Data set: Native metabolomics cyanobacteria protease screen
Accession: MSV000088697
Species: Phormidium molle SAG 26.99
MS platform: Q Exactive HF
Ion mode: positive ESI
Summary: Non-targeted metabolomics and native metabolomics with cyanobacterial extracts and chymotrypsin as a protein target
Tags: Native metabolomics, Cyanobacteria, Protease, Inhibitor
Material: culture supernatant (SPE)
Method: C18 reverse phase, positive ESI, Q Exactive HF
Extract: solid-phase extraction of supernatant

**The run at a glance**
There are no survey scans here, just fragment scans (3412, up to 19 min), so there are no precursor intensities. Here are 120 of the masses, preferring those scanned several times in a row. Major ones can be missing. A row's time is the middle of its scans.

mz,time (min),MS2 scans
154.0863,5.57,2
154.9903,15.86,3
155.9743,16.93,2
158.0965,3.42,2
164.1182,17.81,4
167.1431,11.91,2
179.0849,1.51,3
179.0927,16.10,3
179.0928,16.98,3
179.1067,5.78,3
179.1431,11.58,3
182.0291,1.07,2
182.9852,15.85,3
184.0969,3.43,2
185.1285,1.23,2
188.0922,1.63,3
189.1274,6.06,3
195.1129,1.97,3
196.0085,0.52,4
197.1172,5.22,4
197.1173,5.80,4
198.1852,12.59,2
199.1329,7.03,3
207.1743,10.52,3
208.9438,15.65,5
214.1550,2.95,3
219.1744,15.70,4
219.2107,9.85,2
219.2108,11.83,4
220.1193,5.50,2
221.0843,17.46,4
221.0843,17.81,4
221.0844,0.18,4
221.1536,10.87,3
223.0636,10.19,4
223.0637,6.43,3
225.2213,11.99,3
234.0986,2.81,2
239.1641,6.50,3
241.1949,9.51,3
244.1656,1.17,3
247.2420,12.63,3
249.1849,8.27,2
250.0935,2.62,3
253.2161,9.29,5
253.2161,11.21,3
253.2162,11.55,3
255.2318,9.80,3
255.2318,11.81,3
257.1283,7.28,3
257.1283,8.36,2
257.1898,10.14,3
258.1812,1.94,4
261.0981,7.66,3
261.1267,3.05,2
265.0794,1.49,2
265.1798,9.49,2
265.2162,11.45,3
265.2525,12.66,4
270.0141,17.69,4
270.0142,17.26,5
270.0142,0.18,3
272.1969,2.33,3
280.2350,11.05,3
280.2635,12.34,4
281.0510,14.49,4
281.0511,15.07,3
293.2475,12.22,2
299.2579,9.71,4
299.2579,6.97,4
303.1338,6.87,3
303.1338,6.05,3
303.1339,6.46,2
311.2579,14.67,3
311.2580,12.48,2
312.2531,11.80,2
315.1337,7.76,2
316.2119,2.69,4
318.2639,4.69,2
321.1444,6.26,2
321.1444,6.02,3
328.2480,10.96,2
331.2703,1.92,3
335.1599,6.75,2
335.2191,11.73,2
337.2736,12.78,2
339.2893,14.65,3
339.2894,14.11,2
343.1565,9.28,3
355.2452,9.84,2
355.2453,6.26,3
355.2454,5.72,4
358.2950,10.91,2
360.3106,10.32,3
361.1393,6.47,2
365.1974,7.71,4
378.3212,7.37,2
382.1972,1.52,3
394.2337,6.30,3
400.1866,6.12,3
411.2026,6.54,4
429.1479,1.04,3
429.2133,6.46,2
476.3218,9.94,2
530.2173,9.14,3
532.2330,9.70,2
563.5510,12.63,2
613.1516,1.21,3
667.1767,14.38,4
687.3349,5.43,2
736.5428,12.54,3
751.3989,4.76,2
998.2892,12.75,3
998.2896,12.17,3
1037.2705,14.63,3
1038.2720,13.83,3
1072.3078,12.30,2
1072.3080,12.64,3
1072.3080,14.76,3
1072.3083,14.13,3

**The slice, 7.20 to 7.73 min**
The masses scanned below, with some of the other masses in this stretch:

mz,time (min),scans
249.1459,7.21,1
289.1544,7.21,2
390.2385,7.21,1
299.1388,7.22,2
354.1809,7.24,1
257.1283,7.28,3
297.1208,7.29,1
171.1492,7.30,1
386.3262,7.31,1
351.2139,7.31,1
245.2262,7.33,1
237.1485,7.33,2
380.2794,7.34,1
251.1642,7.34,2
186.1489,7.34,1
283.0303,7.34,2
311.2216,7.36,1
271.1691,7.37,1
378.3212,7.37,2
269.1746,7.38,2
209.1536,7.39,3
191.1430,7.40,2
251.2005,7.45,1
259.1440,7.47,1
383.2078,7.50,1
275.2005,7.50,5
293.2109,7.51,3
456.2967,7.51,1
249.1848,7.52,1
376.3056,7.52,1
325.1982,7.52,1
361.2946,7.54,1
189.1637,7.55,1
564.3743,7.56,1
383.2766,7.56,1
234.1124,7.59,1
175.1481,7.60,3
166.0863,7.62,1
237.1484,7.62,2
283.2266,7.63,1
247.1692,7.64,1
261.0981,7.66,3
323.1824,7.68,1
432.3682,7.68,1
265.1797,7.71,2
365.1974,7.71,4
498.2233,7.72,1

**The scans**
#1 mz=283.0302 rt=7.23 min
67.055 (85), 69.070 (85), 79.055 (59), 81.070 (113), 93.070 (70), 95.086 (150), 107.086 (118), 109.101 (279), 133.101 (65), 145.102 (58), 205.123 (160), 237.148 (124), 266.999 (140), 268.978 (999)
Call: Likely inorganic or metal-containing ion. A better scan would help confirm this. Confidence 0.78.

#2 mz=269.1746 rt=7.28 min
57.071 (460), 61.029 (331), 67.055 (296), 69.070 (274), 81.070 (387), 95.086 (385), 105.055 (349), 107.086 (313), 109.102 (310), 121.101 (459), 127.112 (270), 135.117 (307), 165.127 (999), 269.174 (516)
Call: Composition C15H25O4+; not identified further. Confidence 1.00.
Assigned peaks:
57.071 C4H9+
61.029 C2H5O2+
67.055 C5H7+
69.070 C5H9+
81.070 C6H9+
95.086 C7H11+
105.055 C4H9O3+
107.086 C8H11+
109.102 C8H13+
121.101 C9H13+
127.112 C8H15O+
135.117 C10H15+
165.127 C11H17O+
269.174 precursor

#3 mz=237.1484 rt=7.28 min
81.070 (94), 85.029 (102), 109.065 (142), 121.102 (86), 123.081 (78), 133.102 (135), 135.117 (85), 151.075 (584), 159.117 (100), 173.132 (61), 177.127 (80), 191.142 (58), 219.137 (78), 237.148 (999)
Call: Composition C14H21O3+; not identified further. Confidence 1.00.
Assigned peaks:
81.070 C6H9+
85.029 C4H5O2+
109.065 C7H9O+
121.102 C9H13+
123.081 C8H11O+
133.102 C10H13+
135.117 C10H15+
151.075 C9H11O2+ (C5H10O lost)
159.117 C12H15+ (C2H6O3 lost)
173.132 C13H17+ (CH2O2 + H2O lost)
237.148 precursor

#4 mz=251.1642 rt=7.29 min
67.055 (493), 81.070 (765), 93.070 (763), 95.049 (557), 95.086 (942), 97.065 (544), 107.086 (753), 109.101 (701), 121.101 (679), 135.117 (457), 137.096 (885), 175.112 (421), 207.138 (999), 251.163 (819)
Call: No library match. Formula: undetermined. Fragments with one fitting formula: 137.096 C9H13O+, 135.117 C10H15+, 121.101 C9H13+, 109.101 C8H13+, 107.086 C8H11+, 97.065 C6H9O+, 95.086 C7H11+, 95.049 C6H7O+, 93.070 C7H9+, 81.070 C6H9+, 67.055 C5H7+.

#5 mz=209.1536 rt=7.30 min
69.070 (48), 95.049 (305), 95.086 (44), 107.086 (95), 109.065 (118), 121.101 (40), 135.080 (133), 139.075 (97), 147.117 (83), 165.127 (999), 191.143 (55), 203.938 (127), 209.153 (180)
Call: Composition C13H21O2+; not identified further. Confidence 0.99.
Assigned peaks:
69.070 C5H9+
95.049 C6H7O+
95.086 C7H11+
107.086 C8H11+
109.065 C7H9O+
121.101 C9H13+ (C4H8O2 lost)
135.080 C9H11O+ (C4H10O lost)
139.075 C8H11O2+ (C5H10 lost)
147.117 C11H15+ (C2H6O2 lost)
165.127 C11H17O+ (C2H4O lost)
191.143 C13H19O+ (H2O lost)
209.153 precursor

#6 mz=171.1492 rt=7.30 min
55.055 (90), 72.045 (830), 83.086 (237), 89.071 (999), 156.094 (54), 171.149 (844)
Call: Likely formula C9H18N2O ([M+H]+, ion C9H19N2O+). Confidence 0.90.
Assigned peaks:
55.055 C4H7+
72.045 C3H6NO+ (C6H13N lost)
83.086 C6H11+ (C3H8N2O lost)
89.071 C3H9N2O+ (C6H10 lost)
171.149 precursor
Chance of each structure for C9H18N2O [M+H]+:
0.28 3-Cyclohexyl-1,1-dimethylurea, CN(C)C(=O)NC1CCCCC1
0.72 none of these

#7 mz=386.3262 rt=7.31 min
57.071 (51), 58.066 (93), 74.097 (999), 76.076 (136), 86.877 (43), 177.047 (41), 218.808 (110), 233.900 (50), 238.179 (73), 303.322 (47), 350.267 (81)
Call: Composition C22H44NO4+; not identified further. Confidence 0.94.
Assigned peaks:
57.071 C4H9+
58.066 C3H8N+
74.097 C4H12N+
76.076 C3H10NO+

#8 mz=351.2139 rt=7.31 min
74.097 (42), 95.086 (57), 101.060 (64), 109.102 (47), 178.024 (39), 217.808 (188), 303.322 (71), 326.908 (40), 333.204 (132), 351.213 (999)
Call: Best ion formula, uncertain: C18H32NaO5+. This ion alone may not settle the call.

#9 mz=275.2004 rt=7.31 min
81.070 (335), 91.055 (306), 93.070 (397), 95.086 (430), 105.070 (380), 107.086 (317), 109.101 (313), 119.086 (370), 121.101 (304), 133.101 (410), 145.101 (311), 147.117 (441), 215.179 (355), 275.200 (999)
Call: Composition C18H27O2+; not identified further. Confidence 1.00.
Assigned peaks:
81.070 C6H9+
91.055 C7H7+
93.070 C7H9+
95.086 C7H11+
105.070 C8H9+
107.086 C8H11+
109.101 C8H13+
119.086 C9H11+
121.101 C9H13+
133.101 C10H13+
145.101 C11H13+
147.117 C11H15+
215.179 C16H23+ (C2H4O2 lost)
275.200 precursor

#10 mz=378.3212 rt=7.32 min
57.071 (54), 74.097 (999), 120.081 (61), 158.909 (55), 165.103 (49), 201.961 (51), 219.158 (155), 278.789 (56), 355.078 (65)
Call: Best ion formula, uncertain: C20H44NO5+. Confidence 0.72.
Assigned peaks:
57.071 C4H9+
74.097 C4H12N+
120.081 C8H10N+

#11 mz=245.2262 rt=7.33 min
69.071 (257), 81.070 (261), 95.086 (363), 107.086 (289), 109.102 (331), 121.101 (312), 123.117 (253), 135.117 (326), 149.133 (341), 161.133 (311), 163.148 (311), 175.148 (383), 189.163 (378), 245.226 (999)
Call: Composition C18H29+; not identified further. Confidence 1.00.
Assigned peaks:
69.071 C5H9+
81.070 C6H9+
95.086 C7H11+
107.086 C8H11+
109.102 C8H13+
121.101 C9H13+
123.117 C9H15+
135.117 C10H15+
149.133 C11H17+ (C7H12 lost)
161.133 C12H17+ (C6H12 lost)
163.148 C12H19+ (C6H10 lost)
175.148 C13H19+ (C5H10 lost)
189.163 C14H21+ (C4H8 lost)
245.226 precursor

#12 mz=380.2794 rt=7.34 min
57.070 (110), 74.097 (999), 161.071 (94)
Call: Composition C22H38NO4+; not identified further. Confidence 0.97.
Assigned peaks:
57.070 C4H9+
74.097 C4H12N+

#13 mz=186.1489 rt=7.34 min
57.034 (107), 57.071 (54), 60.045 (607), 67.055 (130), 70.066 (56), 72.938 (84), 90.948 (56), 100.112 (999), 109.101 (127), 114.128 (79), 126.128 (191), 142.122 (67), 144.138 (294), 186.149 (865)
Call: Composition C10H20NO2+; not identified further. Confidence 1.00.
Assigned peaks:
57.034 C3H5O+
57.071 C4H9+
60.045 C2H6NO+
67.055 C5H7+
70.066 C4H8N+
100.112 C6H14N+ (C4H6O2 lost)
109.101 C8H13+ (C2H7NO2 lost)
114.128 C7H16N+ (C3H4O2 lost)
126.128 C8H16N+ (C2H4O2 lost)
142.122 C8H16NO+ (C2H4O lost)
144.138 C8H18NO+ (C2H2O lost)
186.149 precursor

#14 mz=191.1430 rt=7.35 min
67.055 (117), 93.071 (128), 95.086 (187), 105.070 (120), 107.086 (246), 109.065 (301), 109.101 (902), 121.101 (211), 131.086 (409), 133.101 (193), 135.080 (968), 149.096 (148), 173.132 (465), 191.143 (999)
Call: Composition C13H19O+; not identified further. Confidence 1.00.
Assigned peaks:
67.055 C5H7+
93.071 C7H9+ (C6H10O lost)
95.086 C7H11+ (C6H8O lost)
105.070 C8H9+ (C5H10O lost)
107.086 C8H11+ (C5H8O lost)
109.065 C7H9O+ (C6H10 lost)
109.101 C8H13+ (C5H6O lost)
121.101 C9H13+ (C4H6O lost)
131.086 C10H11+ (C3H8O lost)
133.101 C10H13+ (C3H6O lost)
135.080 C9H11O+ (C4H8 lost)
149.096 C10H13O+ (C3H6 lost)
173.132 C13H17+ (H2O lost)
191.143 precursor

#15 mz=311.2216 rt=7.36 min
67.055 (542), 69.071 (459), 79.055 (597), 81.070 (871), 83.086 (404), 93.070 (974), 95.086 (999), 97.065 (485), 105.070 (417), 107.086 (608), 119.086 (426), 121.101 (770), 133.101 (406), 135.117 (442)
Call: Likely formula C18H30O4 ([M+H]+, ion C18H31O4+). Confidence 0.82.
Assigned peaks:
67.055 C5H7+
69.071 C5H9+
79.055 C6H7+
81.070 C6H9+
83.086 C6H11+
93.070 C7H9+
95.086 C7H11+
97.065 C6H9O+
105.070 C8H9+
107.086 C8H11+
119.086 C9H11+
121.101 C9H13+
133.101 C10H13+
135.117 C10H15+

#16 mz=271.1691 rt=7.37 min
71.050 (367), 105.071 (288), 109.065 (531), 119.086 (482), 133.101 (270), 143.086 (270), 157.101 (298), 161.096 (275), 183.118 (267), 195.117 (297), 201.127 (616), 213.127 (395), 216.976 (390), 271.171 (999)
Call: Composition C18H23O2+; not identified further. Confidence 0.99.
Assigned peaks:
71.050 C4H7O+
105.071 C8H9+
109.065 C7H9O+
119.086 C9H11+
133.101 C10H13+
143.086 C11H11+
157.101 C12H13+
161.096 C11H13O+
183.118 C14H15+ (C4H8O2 lost)
195.117 C15H15+ (C3H8O2 lost)
201.127 C14H17O+ (C4H6O lost)
213.127 C15H17O+ (C3H6O lost)
271.171 precursor

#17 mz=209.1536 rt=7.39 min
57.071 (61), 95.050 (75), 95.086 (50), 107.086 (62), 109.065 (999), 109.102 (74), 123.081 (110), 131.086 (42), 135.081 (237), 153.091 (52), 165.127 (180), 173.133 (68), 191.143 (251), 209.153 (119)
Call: Likely formula C13H20O2 ([M+H]+, ion C13H21O2+). Confidence 0.80.
Assigned peaks:
57.071 C4H9+
95.050 C6H7O+
95.086 C7H11+
107.086 C8H11+
109.065 C7H9O+
109.102 C8H13+
123.081 C8H11O+ (C5H10O lost)
131.086 C10H11+
135.081 C9H11O+ (C4H10O lost)
153.091 C9H13O2+ (C4H8 lost)
165.127 C11H17O+ (C2H4O lost)
173.133 C13H17+ (2 H2O lost)
191.143 C13H19O+ (H2O lost)
209.153 precursor

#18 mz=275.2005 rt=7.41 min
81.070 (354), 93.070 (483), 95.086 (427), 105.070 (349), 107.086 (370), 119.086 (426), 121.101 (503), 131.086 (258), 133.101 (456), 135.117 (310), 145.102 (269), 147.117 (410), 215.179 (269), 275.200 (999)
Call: Composition C18H27O2+; not identified further. Confidence 1.00. Likely class: Fatty Acyls.
Assigned peaks:
81.070 C6H9+
93.070 C7H9+
95.086 C7H11+
105.070 C8H9+
107.086 C8H11+
119.086 C9H11+
121.101 C9H13+
131.086 C10H11+
133.101 C10H13+
135.117 C10H15+
145.102 C11H13+
147.117 C11H15+
215.179 C16H23+ (C2H4O2 lost)
275.200 precursor

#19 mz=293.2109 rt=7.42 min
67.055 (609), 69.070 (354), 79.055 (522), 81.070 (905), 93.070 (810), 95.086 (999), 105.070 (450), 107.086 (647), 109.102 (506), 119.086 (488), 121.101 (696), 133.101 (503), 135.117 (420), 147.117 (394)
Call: Composition C18H29O3+; not identified further. Confidence 1.00. Likely class: Fatty Acyls.
Assigned peaks:
67.055 C5H7+
69.070 C5H9+
79.055 C6H7+
81.070 C6H9+
93.070 C7H9+
95.086 C7H11+
105.070 C8H9+
107.086 C8H11+
109.102 C8H13+
119.086 C9H11+
121.101 C9H13+
133.101 C10H13+
135.117 C10H15+
147.117 C11H15+

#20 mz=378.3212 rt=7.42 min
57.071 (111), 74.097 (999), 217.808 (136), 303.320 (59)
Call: Best ion formula, uncertain: C20H44NO5+. A better scan would help confirm this. Confidence 0.70.
Assigned peaks:
57.071 C4H9+
74.097 C4H12N+

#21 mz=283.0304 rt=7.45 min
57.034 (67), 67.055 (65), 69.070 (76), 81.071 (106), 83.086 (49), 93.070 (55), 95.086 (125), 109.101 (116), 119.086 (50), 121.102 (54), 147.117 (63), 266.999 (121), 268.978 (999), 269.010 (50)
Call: Likely inorganic or metal-containing ion. A better scan would help confirm this. Confidence 0.78.

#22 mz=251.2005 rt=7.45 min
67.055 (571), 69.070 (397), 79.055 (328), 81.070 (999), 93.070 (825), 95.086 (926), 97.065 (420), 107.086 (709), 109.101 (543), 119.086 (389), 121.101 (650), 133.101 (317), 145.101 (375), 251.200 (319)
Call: Composition C16H27O2+; not identified further. Confidence 1.00.
Assigned peaks:
67.055 C5H7+
69.070 C5H9+
79.055 C6H7+
81.070 C6H9+
93.070 C7H9+
95.086 C7H11+
97.065 C6H9O+
107.086 C8H11+
109.101 C8H13+
119.086 C9H11+
121.101 C9H13+
133.101 C10H13+
251.200 precursor

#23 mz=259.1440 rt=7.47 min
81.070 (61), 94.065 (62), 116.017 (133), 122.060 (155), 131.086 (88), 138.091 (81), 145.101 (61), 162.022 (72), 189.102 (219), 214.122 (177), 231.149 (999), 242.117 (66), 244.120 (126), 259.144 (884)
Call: Likely formula C15H18N2O2 ([M+H]+, ion C15H19N2O2+). Confidence 0.85.
Assigned peaks:
81.070 C6H9+
94.065 C6H8N+
122.060 C7H8NO+
131.086 C10H11+
138.091 C8H12NO+
145.101 C11H13+
189.102 C11H13N2O+ (C4H6O lost)
214.122 C14H16NO+ (CH3NO lost)
231.149 C14H19N2O+ (CO lost)
242.117 C15H16NO2+ (NH3 lost)
244.120 C14H16N2O2+•
259.144 precursor

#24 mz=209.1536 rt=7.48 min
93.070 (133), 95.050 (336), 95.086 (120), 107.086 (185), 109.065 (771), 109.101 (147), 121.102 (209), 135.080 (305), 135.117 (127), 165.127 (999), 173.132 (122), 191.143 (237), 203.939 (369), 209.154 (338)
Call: Likely formula C13H20O2 ([M+H]+, ion C13H21O2+). Confidence 0.78.
Assigned peaks:
93.070 C7H9+
95.050 C6H7O+
95.086 C7H11+
107.086 C8H11+
109.065 C7H9O+
109.101 C8H13+
121.102 C9H13+ (C4H8O2 lost)
135.080 C9H11O+ (C4H10O lost)
135.117 C10H15+ (C3H6O2 lost)
165.127 C11H17O+ (C2H4O lost)
173.132 C13H17+ (2 H2O lost)
191.143 C13H19O+ (H2O lost)
209.154 precursor

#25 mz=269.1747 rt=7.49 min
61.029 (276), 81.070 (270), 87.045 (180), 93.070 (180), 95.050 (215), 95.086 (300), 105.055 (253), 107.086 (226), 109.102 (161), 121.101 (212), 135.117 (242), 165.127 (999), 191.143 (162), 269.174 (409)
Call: Composition C15H25O4+; not identified further. Confidence 1.00.
Assigned peaks:
61.029 C2H5O2+
81.070 C6H9+
87.045 C4H7O2+
93.070 C7H9+
95.050 C6H7O+
95.086 C7H11+
105.055 C4H9O3+
107.086 C8H11+
109.102 C8H13+
121.101 C9H13+
135.117 C10H15+
165.127 C11H17O+
191.143 C13H19O+ (C2H6O3 lost)
269.174 precursor

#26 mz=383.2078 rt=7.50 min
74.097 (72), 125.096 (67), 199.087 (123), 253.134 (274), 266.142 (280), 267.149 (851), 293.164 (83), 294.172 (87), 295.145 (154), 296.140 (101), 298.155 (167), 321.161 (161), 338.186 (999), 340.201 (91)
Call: Best ion formula, uncertain: C21H27N4O3+. Confidence 0.56.
Assigned peaks:
74.097 C4H12N+
125.096 C8H13O+
199.087 C12H11N2O+
253.134 C16H17N2O+
266.142 C17H18N2O+•
267.149 C17H19N2O+
295.145 C18H19N2O2+ (C3H8N2O lost)
296.140 C17H18N3O2+ (C4H9NO lost)
298.155 C17H20N3O2+ (C4H7NO lost)
321.161 C20H21N2O2+ (CH6N2O lost)

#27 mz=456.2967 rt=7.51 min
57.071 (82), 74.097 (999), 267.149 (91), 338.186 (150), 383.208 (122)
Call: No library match. Formula: undetermined. Fragments with one fitting formula: 74.097 C4H12N+.

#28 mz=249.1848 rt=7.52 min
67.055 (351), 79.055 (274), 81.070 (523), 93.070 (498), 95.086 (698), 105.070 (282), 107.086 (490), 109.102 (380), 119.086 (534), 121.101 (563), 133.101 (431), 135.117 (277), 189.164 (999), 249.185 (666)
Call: Composition C16H25O2+; not identified further. Confidence 1.00.
Assigned peaks:
67.055 C5H7+
79.055 C6H7+
81.070 C6H9+
93.070 C7H9+
95.086 C7H11+
105.070 C8H9+
107.086 C8H11+
109.102 C8H13+
119.086 C9H11+
121.101 C9H13+
133.101 C10H13+
135.117 C10H15+
189.164 C14H21+ (C2H4O2 lost)
249.185 precursor

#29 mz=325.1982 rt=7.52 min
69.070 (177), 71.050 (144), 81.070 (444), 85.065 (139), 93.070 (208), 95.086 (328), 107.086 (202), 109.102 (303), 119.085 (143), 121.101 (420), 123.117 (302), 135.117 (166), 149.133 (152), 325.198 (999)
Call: Best ion formula, uncertain: C16H30NaO5+. The call may need more than this one scan. Confidence 0.58.
Assigned peaks:
69.070 C5H9+
71.050 C4H7O+
81.070 C6H9+
85.065 C5H9O+
93.070 C7H9+
95.086 C7H11+
107.086 C8H11+
109.102 C8H13+
119.085 C9H11+
121.101 C9H13+
123.117 C9H15+
135.117 C10H15+
149.133 C11H17+
325.198 precursor

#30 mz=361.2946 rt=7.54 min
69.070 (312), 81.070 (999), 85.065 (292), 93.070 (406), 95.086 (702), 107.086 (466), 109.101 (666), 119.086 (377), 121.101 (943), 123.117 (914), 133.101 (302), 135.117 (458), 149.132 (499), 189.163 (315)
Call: Likely formula C20H40O5 ([M+H]+, ion C20H41O5+). Confidence 0.95.
Assigned peaks:
69.070 C5H9+
81.070 C6H9+
85.065 C5H9O+
93.070 C7H9+
95.086 C7H11+
107.086 C8H11+
109.101 C8H13+
119.086 C9H11+
121.101 C9H13+
123.117 C9H15+
133.101 C10H13+
135.117 C10H15+
149.132 C11H17+

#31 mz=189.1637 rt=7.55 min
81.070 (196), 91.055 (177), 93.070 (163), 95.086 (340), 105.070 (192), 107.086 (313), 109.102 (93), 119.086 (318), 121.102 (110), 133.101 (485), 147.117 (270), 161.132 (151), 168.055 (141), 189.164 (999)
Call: Composition C14H21+; not identified further. Confidence 1.00.
Assigned peaks:
81.070 C6H9+
91.055 C7H7+ (C7H14 lost)
93.070 C7H9+ (C7H12 lost)
95.086 C7H11+ (C7H10 lost)
105.070 C8H9+ (C6H12 lost)
107.086 C8H11+ (C6H10 lost)
109.102 C8H13+ (C6H8 lost)
119.086 C9H11+ (C5H10 lost)
121.102 C9H13+ (C5H8 lost)
133.101 C10H13+ (C4H8 lost)
147.117 C11H15+ (C3H6 lost)
161.132 C12H17+ (C2H4 lost)
189.164 precursor

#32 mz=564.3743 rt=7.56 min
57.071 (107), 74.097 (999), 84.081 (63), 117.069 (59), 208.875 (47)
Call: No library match. Candidate ion formulas, none certain: C28H54NO10+ 0.49. Fragments with one fitting formula: 84.081 C5H10N+, 74.097 C4H12N+.

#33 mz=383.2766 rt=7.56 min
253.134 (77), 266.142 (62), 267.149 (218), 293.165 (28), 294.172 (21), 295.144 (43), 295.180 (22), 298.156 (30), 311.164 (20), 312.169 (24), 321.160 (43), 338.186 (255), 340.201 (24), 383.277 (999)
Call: Comes out with scan 30, and the two masses fit one molecule, C20H40O5, as [M+H]+ there and [M+Na]+ here. That would make the ion C20H40NaO5+.

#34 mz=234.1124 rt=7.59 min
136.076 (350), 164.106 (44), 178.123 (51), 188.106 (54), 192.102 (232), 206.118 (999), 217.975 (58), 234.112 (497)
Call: Composition C13H16NO3+; not identified further. Confidence 0.99.
Assigned peaks:
136.076 C8H10NO+ (C5H6O2 lost)
178.123 C11H16NO+ (C2O2 lost)
192.102 C11H14NO2+ (C2H2O lost)
206.118 C12H16NO2+ (CO lost)
234.112 precursor

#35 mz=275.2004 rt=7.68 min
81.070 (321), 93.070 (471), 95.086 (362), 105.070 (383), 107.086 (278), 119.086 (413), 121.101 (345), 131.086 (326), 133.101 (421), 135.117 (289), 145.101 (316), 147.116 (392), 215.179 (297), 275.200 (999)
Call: Composition C18H27O2+; not identified further. Confidence 1.00. Likely class: Fatty Acyls.
Assigned peaks:
81.070 C6H9+
93.070 C7H9+
95.086 C7H11+
105.070 C8H9+
107.086 C8H11+
119.086 C9H11+
121.101 C9H13+
131.086 C10H11+
133.101 C10H13+
135.117 C10H15+
145.101 C11H13+
147.116 C11H15+
215.179 C16H23+ (C2H4O2 lost)
275.200 precursor

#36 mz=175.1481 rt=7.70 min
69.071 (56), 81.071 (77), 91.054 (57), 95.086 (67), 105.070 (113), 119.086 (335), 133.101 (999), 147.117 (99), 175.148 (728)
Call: Composition C13H19+; not identified further. Confidence 1.00.
Assigned peaks:
69.071 C5H9+
81.071 C6H9+ (C7H10 lost)
91.054 C7H7+ (C6H12 lost)
95.086 C7H11+ (C6H8 lost)
105.070 C8H9+ (C5H10 lost)
119.086 C9H11+ (C4H8 lost)
133.101 C10H13+ (C3H6 lost)
147.117 C11H15+ (C2H4 lost)
175.148 precursor

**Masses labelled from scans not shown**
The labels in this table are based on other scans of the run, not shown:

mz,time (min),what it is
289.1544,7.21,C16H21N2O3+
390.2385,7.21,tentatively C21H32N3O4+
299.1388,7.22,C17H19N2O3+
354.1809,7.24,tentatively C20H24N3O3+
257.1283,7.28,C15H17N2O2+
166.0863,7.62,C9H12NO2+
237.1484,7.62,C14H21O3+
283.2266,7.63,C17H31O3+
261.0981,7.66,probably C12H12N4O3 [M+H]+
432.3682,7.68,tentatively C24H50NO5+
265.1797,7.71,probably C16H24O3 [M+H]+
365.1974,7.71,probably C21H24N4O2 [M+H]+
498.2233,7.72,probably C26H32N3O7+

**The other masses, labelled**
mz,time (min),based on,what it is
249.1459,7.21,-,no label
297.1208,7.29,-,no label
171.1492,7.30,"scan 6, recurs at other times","probably C9H18N2O [M+H]+ (perhaps background, or a peak's tail)"
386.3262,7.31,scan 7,C22H44NO4+
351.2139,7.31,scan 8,tentatively C18H32NaO5+
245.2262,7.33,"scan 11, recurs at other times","C18H29+ (perhaps background, or a peak's tail)"
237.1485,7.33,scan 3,C14H21O3+
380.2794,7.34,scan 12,C22H38NO4+
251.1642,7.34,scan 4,no label
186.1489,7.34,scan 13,C10H20NO2+
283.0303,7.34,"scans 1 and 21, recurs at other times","probably an inorganic or metal-containing ion (perhaps background, or a peak's tail)"
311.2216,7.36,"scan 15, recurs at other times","probably C18H30O4 [M+H]+ (perhaps background, or a peak's tail)"
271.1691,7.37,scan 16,C18H23O2+
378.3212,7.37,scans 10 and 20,tentatively C20H44NO5+
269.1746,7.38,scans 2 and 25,C15H25O4+
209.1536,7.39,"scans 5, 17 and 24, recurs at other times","probably C13H20O2 [M+H]+ (perhaps background, or a peak's tail)"
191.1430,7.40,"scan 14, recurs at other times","C13H19O+ (perhaps background, or a peak's tail)"
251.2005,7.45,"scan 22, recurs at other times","C16H27O2+ (perhaps background, or a peak's tail)"
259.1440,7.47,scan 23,probably C15H18N2O2 [M+H]+
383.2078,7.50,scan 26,tentatively C21H27N4O3+
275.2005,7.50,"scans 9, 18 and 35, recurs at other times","C18H27O2+ (perhaps background, or a peak's tail)"
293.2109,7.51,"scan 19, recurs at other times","C18H29O3+ (perhaps background, or a peak's tail)"
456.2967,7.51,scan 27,no label
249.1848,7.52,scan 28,C16H25O2+
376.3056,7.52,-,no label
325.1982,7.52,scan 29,tentatively C16H30NaO5+
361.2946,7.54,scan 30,probably C20H40O5 [M+H]+
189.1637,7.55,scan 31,C14H21+
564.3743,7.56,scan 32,no label
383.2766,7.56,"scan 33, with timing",probably [M+Na]+ of the molecule that gives 361.2946 (C20H40O5)
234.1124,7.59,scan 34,C13H16NO3+
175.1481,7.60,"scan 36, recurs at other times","C13H19+ (perhaps background, or a peak's tail)"
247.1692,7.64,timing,probably [M+H-H2O]+ of the molecule that gives 265.1797 (C16H24O3)
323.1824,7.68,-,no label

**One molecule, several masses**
- At 7.54 min, 2 masses probably come from one molecule, C20H40O5: 361.2946 [M+H]+ and 383.2766 [M+Na]+.
- At 7.71 min, 2 masses probably come from one molecule, C16H24O3: 265.1797 [M+H]+ and 247.1692 [M+H-H2O]+.